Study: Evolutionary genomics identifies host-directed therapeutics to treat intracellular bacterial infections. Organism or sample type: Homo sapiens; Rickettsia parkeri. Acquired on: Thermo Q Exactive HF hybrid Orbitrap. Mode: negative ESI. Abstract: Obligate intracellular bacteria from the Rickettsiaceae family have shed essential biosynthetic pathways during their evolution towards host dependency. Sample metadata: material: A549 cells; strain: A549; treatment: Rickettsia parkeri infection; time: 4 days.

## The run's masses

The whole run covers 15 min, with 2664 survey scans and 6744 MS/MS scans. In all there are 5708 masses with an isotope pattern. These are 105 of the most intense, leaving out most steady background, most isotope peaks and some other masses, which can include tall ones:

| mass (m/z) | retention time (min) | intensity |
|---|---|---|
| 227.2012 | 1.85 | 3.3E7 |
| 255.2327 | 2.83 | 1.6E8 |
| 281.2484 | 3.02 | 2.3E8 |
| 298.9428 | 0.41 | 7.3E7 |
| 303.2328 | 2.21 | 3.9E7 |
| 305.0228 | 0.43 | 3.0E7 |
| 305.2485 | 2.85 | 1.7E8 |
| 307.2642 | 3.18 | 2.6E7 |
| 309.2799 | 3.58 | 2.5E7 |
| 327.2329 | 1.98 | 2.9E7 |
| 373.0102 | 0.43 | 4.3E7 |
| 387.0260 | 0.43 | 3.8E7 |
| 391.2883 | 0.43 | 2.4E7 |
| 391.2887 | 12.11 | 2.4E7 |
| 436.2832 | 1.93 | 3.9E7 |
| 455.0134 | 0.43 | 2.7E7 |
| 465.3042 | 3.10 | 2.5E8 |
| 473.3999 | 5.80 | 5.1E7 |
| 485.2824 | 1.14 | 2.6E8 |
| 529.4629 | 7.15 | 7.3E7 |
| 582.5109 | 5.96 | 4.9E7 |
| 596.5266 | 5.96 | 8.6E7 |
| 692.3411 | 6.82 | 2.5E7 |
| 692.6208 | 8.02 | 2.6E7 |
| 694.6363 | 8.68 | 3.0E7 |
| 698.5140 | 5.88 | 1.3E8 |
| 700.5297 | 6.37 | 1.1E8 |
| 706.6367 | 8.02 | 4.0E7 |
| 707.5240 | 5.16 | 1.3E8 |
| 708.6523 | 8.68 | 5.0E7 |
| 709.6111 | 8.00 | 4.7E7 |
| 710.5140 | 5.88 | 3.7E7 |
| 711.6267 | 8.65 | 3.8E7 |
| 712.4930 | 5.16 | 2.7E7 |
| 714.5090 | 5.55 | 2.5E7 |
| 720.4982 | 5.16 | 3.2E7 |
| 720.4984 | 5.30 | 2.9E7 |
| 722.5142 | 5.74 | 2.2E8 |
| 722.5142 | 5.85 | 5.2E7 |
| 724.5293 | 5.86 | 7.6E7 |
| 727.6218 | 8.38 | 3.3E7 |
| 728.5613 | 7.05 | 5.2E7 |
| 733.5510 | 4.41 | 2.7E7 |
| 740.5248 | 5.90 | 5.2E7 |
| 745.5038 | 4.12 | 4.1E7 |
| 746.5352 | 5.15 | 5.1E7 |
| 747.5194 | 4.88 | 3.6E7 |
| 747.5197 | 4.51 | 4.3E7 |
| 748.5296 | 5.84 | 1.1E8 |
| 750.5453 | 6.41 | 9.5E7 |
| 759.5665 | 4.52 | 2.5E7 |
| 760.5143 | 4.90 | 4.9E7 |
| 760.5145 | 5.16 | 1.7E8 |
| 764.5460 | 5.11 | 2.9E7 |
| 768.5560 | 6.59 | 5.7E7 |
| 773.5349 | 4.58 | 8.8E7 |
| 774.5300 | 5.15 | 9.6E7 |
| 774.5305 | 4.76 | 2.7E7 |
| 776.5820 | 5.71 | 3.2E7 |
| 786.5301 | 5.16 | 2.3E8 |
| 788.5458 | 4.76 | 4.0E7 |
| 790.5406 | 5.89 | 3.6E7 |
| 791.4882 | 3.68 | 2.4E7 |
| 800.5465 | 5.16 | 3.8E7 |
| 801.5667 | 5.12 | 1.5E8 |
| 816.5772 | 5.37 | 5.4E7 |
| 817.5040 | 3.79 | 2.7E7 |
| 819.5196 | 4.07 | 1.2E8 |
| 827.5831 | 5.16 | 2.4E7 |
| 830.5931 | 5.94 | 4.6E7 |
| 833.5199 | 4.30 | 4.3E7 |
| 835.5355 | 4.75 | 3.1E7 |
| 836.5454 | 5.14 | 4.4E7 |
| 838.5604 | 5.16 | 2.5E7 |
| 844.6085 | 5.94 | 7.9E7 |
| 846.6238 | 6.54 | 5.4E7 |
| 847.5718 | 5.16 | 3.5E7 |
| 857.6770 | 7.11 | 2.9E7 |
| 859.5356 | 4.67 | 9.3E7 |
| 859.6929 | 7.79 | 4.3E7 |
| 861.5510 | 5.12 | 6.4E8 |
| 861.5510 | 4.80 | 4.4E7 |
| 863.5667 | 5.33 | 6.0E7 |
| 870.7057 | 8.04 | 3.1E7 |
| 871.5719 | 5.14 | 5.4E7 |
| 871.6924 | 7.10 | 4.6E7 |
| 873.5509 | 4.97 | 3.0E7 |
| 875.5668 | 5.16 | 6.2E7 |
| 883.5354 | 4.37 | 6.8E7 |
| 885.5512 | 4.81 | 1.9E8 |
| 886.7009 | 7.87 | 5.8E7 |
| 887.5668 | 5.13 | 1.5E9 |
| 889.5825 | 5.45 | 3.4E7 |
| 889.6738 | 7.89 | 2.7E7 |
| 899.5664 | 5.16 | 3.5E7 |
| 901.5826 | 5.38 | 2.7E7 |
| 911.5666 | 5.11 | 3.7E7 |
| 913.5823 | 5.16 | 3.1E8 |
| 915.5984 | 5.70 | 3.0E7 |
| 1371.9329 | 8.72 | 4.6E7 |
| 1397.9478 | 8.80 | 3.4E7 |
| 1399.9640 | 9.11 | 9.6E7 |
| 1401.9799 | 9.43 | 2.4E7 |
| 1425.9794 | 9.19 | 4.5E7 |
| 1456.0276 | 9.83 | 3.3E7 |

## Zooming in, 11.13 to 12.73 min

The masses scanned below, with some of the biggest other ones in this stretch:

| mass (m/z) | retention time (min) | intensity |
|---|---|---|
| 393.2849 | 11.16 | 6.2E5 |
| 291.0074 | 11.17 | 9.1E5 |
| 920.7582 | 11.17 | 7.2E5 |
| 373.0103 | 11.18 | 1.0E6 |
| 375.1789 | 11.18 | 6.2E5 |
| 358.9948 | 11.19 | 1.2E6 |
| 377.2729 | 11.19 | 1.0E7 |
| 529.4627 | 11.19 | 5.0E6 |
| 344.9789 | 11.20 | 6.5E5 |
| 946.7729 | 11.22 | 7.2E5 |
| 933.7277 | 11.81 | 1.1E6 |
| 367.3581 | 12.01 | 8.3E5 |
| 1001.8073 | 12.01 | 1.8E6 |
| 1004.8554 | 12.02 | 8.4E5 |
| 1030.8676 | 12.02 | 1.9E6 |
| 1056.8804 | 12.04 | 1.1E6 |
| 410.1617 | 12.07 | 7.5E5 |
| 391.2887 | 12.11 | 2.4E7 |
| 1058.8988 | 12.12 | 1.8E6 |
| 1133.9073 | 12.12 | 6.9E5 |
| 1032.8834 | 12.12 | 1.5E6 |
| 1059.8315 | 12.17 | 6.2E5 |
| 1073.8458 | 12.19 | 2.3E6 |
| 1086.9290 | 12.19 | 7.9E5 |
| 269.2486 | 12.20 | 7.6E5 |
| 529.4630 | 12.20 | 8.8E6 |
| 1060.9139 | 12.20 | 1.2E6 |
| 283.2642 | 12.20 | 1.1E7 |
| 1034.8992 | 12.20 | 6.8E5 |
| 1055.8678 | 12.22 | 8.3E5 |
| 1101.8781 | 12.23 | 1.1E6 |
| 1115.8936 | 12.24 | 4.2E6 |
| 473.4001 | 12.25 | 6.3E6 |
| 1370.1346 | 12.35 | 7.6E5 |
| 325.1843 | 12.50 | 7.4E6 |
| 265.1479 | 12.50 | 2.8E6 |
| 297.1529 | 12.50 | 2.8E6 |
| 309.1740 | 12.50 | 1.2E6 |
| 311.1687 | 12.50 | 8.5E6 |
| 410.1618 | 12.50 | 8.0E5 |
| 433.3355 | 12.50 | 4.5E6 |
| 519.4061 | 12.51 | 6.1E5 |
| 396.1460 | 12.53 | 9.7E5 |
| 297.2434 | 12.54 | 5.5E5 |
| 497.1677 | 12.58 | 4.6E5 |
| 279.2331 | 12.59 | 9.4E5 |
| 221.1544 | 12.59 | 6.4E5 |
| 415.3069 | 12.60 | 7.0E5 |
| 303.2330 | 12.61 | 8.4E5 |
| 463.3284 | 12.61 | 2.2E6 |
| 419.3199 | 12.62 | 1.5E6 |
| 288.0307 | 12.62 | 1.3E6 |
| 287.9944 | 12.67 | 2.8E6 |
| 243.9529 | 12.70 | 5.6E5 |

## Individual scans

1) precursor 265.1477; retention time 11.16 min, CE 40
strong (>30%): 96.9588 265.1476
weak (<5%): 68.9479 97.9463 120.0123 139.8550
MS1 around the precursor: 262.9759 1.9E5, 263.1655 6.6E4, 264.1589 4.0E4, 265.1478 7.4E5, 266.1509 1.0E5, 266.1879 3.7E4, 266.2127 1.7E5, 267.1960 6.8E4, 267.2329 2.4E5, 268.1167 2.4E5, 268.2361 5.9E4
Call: Ion formula C12H25O4S-; adduct and structure open. A better scan would help confirm this.

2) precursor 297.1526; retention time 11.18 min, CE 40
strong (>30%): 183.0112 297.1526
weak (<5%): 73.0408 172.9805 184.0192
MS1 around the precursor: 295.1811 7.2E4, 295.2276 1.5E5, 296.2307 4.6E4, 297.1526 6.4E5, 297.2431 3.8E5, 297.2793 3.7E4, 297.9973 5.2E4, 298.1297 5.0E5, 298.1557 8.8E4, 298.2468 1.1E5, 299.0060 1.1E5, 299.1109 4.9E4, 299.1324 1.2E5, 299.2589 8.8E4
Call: C16H25O3S-; most likely C16H26O3S as [M-H]-. No structure assigned. Likely class: Benzene and substituted derivatives. A better scan would help confirm this.
Peak formulas, by exact mass: 183.0112 C8H7O3S- | 297.1526 C16H25O3S- (precursor)
Candidates for C16H26O3S [M-H]-, with the chance of each: 4-decan-3-ylbenzenesulfonic acid, CCCCCCCC(CC)c1ccc(S(=O)(=O)O)cc1: 15% | 4-decan-2-ylbenzenesulfonic acid, CCCCCCCCC(C)c1ccc(S(=O)(=O)O)cc1: 5% | 4-decylbenzenesulfonic acid, CCCCCCCCCCc1ccc(S(=O)(=O)O)cc1: 4% | 4-decan-5-ylbenzenesulfonic acid, CCCCCC(CCCC)c1ccc(S(=O)(=O)O)cc1: 3% | C10-LAS, CCCCCCC(CCC)c1ccc(S(=O)(=O)O)cc1: 3% | something else: 70%

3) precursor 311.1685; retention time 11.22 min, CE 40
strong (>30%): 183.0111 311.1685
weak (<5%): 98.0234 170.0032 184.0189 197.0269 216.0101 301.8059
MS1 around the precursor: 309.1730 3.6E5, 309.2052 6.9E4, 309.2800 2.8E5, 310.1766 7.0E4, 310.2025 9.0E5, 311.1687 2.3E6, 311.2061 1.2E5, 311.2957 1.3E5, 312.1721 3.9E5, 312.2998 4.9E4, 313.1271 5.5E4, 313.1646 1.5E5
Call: C17H27O3S-; most likely C17H28O3S as [M-H]-. No structure assigned. Likely class: Benzene and substituted derivatives.
Peak formulas, by exact mass: 183.0111 C8H7O3S- | 311.1685 C17H27O3S- (precursor)
Candidates for C17H28O3S [M-H]-, with the chance of each: 4-undecan-3-ylbenzenesulfonic acid, CCCCCCCCC(CC)c1ccc(S(=O)(=O)O)cc1: 13% | 4-undecan-6-ylbenzenesulfonic acid, CCCCCC(CCCCC)c1ccc(S(=O)(=O)O)cc1: 11% | C11-LAS, CCCCCCC(CCCC)c1ccc(S(=O)(=O)O)cc1: 7% | 4-undecan-2-ylbenzenesulfonic acid, CCCCCCCCCC(C)c1ccc(S(=O)(=O)O)cc1: 7% | something else: 62%

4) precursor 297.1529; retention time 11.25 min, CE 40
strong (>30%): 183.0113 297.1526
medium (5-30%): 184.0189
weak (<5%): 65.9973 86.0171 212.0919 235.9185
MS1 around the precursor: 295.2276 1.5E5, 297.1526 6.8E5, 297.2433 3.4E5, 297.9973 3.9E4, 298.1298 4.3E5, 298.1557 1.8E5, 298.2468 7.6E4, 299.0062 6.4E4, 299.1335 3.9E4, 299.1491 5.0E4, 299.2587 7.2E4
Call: Reads as metal adduct ion.

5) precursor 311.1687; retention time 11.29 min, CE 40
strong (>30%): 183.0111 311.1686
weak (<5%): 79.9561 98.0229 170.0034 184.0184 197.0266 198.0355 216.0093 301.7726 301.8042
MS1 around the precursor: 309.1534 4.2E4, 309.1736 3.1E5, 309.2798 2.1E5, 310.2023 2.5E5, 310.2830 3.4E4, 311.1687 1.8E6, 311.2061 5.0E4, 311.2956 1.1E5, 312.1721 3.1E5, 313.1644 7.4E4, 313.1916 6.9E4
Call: C17H27O3S-; most likely C17H28O3S as [M-H]-. No structure assigned.
Peak formulas, by exact mass: 183.0111 C8H7O3S- | 311.1686 C17H27O3S- (precursor)
Candidates for C17H28O3S [M-H]-, with the chance of each: 4-undecan-3-ylbenzenesulfonic acid, CCCCCCCCC(CC)c1ccc(S(=O)(=O)O)cc1: 13% | 4-undecan-6-ylbenzenesulfonic acid, CCCCCC(CCCCC)c1ccc(S(=O)(=O)O)cc1: 11% | C11-LAS, CCCCCCC(CCCC)c1ccc(S(=O)(=O)O)cc1: 7% | 4-undecan-2-ylbenzenesulfonic acid, CCCCCCCCCC(C)c1ccc(S(=O)(=O)O)cc1: 7% | something else: 62%

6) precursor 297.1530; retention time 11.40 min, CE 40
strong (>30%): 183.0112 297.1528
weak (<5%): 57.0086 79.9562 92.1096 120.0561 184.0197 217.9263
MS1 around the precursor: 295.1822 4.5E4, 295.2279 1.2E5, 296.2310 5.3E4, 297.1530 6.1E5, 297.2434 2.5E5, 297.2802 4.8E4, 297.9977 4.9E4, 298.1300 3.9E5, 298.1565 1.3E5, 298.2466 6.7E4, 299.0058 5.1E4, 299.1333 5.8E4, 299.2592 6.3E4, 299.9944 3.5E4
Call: C16H25O3S-; most likely C16H26O3S as [M-H]-. No structure assigned. Likely class: Benzene and substituted derivatives.
Peak formulas, by exact mass: 183.0112 C8H7O3S- | 184.0197 C8H8O3S-• | 297.1528 C16H25O3S- (precursor)
Candidates for C16H26O3S [M-H]-, with the chance of each: 4-decan-3-ylbenzenesulfonic acid, CCCCCCCC(CC)c1ccc(S(=O)(=O)O)cc1: 18% | 4-decan-2-ylbenzenesulfonic acid, CCCCCCCCC(C)c1ccc(S(=O)(=O)O)cc1: 7% | 4-decylbenzenesulfonic acid, CCCCCCCCCCc1ccc(S(=O)(=O)O)cc1: 5% | 4-decan-5-ylbenzenesulfonic acid, CCCCCC(CCCC)c1ccc(S(=O)(=O)O)cc1: 4% | C10-LAS, CCCCCCC(CCC)c1ccc(S(=O)(=O)O)cc1: 4% | something else: 62%

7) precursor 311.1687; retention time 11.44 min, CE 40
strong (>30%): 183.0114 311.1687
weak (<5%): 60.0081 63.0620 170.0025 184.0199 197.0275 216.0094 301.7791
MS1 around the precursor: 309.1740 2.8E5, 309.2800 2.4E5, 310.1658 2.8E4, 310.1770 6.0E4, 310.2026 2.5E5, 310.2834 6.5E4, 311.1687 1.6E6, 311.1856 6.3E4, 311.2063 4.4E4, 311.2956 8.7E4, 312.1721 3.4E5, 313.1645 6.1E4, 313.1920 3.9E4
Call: C17H27O3S-; most likely C17H28O3S as [M-H]-. No structure assigned.
Peak formulas, by exact mass: 183.0114 C8H7O3S- | 197.0275 C9H9O3S- | 311.1687 C17H27O3S- (precursor)
Candidates for C17H28O3S [M-H]-, with the chance of each: 4-undecan-3-ylbenzenesulfonic acid, CCCCCCCCC(CC)c1ccc(S(=O)(=O)O)cc1: 13% | 4-undecan-6-ylbenzenesulfonic acid, CCCCCC(CCCCC)c1ccc(S(=O)(=O)O)cc1: 11% | C11-LAS, CCCCCCC(CCCC)c1ccc(S(=O)(=O)O)cc1: 7% | 4-undecan-2-ylbenzenesulfonic acid, CCCCCCCCCC(C)c1ccc(S(=O)(=O)O)cc1: 7% | something else: 62%

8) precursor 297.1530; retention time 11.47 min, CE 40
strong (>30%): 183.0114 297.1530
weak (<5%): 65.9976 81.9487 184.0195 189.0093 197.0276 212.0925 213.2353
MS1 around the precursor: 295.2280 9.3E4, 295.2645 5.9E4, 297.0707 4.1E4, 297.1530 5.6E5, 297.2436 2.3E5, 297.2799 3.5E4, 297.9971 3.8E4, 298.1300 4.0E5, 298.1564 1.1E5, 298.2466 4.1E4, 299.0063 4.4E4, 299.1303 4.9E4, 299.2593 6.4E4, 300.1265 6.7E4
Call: C16H25O3S-; most likely C16H26O3S as [M-H]-. No structure assigned. Likely class: Benzene and substituted derivatives.
Peak formulas, by exact mass: 183.0114 C8H7O3S- | 197.0276 C9H9O3S- | 297.1530 C16H25O3S- (precursor)
Candidates for C16H26O3S [M-H]-, with the chance of each: 4-decan-3-ylbenzenesulfonic acid, CCCCCCCC(CC)c1ccc(S(=O)(=O)O)cc1: 18% | 4-decan-2-ylbenzenesulfonic acid, CCCCCCCCC(C)c1ccc(S(=O)(=O)O)cc1: 7% | 4-decylbenzenesulfonic acid, CCCCCCCCCCc1ccc(S(=O)(=O)O)cc1: 5% | 4-decan-5-ylbenzenesulfonic acid, CCCCCC(CCCC)c1ccc(S(=O)(=O)O)cc1: 4% | C10-LAS, CCCCCCC(CCC)c1ccc(S(=O)(=O)O)cc1: 4% | something else: 62%

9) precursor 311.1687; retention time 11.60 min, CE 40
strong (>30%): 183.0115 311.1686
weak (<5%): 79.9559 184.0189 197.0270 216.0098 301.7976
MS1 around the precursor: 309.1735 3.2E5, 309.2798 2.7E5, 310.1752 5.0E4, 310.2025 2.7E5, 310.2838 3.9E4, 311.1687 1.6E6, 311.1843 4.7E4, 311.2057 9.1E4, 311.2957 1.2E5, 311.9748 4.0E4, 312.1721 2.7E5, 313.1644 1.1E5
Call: C17H27O3S-; most likely C17H28O3S as [M-H]-. No structure assigned. Likely class: Benzene and substituted derivatives.
Peak formulas, by exact mass: 183.0115 C8H7O3S- | 197.0270 C9H9O3S- | 311.1686 C17H27O3S- (precursor)
Candidates for C17H28O3S [M-H]-, with the chance of each: 4-undecan-3-ylbenzenesulfonic acid, CCCCCCCCC(CC)c1ccc(S(=O)(=O)O)cc1: 13% | 4-undecan-6-ylbenzenesulfonic acid, CCCCCC(CCCCC)c1ccc(S(=O)(=O)O)cc1: 11% | C11-LAS, CCCCCCC(CCCC)c1ccc(S(=O)(=O)O)cc1: 7% | 4-undecan-2-ylbenzenesulfonic acid, CCCCCCCCCC(C)c1ccc(S(=O)(=O)O)cc1: 7% | something else: 62%

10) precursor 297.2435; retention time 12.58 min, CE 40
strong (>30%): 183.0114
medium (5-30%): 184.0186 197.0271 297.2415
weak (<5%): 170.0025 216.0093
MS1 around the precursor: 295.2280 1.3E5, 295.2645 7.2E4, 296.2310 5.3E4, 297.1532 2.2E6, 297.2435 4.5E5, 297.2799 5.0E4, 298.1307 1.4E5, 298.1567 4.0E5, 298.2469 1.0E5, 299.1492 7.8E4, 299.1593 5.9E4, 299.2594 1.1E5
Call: Ion formula C18H33O3-; adduct and structure open. The spectrum may be mixed.

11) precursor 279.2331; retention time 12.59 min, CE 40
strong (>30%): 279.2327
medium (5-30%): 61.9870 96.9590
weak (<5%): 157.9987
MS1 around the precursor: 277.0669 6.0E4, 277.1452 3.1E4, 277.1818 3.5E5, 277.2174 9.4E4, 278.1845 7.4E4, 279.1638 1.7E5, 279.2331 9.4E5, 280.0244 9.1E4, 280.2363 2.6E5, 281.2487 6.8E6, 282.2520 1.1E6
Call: Best ion formula, uncertain: C18H31O2-.

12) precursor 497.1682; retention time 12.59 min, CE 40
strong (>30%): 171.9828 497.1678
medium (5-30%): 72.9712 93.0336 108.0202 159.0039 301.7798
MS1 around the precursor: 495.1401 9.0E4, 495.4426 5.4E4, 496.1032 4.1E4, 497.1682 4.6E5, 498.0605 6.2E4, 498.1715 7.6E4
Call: C24H33O7S2-; most likely C24H34O7S2 as [M-H]-. No structure assigned. Likely class: Benzene and substituted derivatives. A better scan would help confirm this.
Peak formulas, by exact mass: 93.0336 C6H5O- | 171.9828 C6H4O4S-• | 497.1678 C24H33O7S2- (precursor)
Candidates for C24H34O7S2 [M-H]-, with the chance of each: 4-dodecyl-2-(4-sulfophenoxy)benzenesulfonic acid, CCCCCCCCCCCCc1ccc(S(=O)(=O)O)c(Oc2ccc(S(=O)(=O)O)cc2)c1: 8% | 2-dodecyl-4-(4-sulfophenoxy)benzenesulfonic acid, CCCCCCCCCCCCc1cc(Oc2ccc(S(=O)(=O)O)cc2)ccc1S(=O)(=O)O: 4% | something else: 88%

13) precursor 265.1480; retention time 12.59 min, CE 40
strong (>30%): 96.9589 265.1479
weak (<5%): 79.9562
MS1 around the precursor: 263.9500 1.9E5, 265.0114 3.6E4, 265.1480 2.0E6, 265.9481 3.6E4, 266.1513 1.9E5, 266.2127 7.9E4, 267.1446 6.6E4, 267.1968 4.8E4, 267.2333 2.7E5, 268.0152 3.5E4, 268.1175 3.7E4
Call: Ion formula C12H25O4S-; adduct and structure open. A better scan would help confirm this.

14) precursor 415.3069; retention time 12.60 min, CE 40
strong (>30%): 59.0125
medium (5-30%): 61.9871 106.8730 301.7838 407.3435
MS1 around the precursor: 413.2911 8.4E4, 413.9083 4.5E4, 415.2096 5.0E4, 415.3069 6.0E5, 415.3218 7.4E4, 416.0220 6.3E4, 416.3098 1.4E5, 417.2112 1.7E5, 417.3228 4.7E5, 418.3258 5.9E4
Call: Best ion formula, uncertain: C23H43O6-. A better scan would help confirm this.

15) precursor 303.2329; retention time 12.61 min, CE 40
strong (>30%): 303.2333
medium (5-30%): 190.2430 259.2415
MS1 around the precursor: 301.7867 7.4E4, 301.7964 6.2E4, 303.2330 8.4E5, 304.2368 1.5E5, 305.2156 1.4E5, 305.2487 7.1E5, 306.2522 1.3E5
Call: Ion formula C20H31O2-; adduct and structure open. A better scan would help confirm this.

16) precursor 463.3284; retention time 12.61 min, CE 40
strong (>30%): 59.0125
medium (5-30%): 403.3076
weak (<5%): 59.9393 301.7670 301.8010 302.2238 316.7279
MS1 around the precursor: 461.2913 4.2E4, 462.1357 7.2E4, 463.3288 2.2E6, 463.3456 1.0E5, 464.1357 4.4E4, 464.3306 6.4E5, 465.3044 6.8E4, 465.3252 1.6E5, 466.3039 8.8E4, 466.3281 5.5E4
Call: Best ion formula, uncertain: C24H47O8-. A better scan would help confirm this.

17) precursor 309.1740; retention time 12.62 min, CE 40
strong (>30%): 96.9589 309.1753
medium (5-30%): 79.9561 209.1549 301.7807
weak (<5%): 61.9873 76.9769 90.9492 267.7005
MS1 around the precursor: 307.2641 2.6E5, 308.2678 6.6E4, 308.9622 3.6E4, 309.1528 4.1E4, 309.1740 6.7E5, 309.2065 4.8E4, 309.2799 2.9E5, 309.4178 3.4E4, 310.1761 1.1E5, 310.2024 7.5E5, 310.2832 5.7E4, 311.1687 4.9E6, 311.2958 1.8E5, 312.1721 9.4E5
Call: Ion formula C14H29O5S-; adduct and structure open. A better scan would help confirm this.

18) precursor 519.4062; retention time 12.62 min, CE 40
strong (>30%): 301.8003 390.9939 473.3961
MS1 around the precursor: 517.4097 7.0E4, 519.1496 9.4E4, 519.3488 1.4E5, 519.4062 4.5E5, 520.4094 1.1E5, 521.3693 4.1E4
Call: Best ion formula, uncertain: C32H55O5-. A better scan would help confirm this.

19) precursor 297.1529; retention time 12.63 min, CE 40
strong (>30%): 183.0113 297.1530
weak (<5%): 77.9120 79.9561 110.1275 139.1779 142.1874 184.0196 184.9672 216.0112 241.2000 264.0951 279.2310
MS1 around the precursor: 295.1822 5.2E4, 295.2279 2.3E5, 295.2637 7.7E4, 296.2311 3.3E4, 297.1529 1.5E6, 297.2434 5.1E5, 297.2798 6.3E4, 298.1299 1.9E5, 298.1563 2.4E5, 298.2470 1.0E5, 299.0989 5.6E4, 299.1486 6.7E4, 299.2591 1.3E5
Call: Best ion formula, uncertain: C16H25O3S-. A better scan would help confirm this.
Peak formulas, by exact mass: 183.0113 C8H7O3S- | 184.0196 C8H8O3S-• | 297.1530 C16H25O3S- (precursor)
Candidates for C16H26O3S [M-H]-, with the chance of each: C10-LAS, CCCCCCC(CCC)c1ccc(S(=O)(=O)O)cc1: 28% | 4-decan-3-ylbenzenesulfonic acid, CCCCCCCC(CC)c1ccc(S(=O)(=O)O)cc1: 9% | something else: 63%

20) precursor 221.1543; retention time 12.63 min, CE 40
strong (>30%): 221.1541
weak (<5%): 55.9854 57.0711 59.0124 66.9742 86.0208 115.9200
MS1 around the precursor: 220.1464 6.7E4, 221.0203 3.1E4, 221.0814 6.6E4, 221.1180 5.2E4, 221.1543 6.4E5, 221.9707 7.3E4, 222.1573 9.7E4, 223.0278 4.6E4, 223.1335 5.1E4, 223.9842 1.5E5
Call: Best ion formula, uncertain: C14H21O2-. A better scan would help confirm this.

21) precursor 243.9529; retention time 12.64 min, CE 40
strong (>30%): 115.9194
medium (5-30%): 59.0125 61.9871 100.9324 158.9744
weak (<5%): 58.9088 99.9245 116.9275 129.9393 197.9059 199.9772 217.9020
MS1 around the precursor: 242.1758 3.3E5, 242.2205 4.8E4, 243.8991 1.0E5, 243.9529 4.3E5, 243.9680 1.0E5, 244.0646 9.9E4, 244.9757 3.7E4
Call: Reads as inorganic or metal-containing ion.

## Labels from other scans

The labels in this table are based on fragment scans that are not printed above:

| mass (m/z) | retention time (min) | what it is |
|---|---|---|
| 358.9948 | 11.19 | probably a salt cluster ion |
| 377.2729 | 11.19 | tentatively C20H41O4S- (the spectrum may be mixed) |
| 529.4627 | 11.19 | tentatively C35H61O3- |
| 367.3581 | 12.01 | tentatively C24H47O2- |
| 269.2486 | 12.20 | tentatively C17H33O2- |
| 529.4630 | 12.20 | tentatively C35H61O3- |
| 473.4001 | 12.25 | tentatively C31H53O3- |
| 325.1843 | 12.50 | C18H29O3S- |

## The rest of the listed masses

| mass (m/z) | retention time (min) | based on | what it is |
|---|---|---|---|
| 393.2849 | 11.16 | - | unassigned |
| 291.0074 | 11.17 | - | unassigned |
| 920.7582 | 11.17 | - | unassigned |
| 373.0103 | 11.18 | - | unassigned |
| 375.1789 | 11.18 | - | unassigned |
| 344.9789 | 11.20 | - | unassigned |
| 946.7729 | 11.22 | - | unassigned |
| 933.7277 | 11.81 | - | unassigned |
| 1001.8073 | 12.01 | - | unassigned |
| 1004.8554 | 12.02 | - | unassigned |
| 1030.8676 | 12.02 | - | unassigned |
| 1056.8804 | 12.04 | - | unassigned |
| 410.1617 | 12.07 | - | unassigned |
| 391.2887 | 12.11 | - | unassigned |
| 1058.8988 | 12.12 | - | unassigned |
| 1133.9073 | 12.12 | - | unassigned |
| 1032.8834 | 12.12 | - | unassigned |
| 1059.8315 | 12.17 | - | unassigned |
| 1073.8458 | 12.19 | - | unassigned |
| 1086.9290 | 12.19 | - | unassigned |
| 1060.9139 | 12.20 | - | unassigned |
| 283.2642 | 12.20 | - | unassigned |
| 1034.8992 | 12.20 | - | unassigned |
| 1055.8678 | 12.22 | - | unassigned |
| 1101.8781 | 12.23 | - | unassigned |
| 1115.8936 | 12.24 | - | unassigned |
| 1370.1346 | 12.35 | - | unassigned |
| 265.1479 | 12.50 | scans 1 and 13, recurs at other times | probably C12H25O4S- (perhaps background, or a peak's tail) |
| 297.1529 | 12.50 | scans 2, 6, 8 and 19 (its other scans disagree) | probably C16H26O3S [M-H]- |
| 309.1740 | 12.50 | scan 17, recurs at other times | probably C14H29O5S- (perhaps background, or a peak's tail) |
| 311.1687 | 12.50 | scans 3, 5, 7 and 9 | probably C17H28O3S [M-H]- |
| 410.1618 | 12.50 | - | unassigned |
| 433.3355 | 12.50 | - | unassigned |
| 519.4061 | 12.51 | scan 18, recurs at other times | tentatively C32H55O5- (perhaps background, or a peak's tail) |
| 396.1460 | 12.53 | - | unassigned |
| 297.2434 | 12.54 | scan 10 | probably C18H33O3- (the spectrum may be mixed) |
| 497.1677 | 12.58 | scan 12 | probably C24H34O7S2 [M-H]- |
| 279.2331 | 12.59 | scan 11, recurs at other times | tentatively C18H31O2- (perhaps background, or a peak's tail) |
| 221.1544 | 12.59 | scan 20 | tentatively C14H21O2- |
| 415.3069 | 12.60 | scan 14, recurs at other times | tentatively C23H43O6- (perhaps background, or a peak's tail) |
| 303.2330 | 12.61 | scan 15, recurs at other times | probably C20H31O2- (perhaps background, or a peak's tail) |
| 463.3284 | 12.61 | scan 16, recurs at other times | tentatively C24H47O8- (perhaps background, or a peak's tail) |
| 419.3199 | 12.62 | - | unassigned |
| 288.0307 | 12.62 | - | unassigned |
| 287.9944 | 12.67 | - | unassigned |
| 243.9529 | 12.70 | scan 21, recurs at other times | probably an inorganic or metal-containing ion (perhaps background, or a peak's tail) |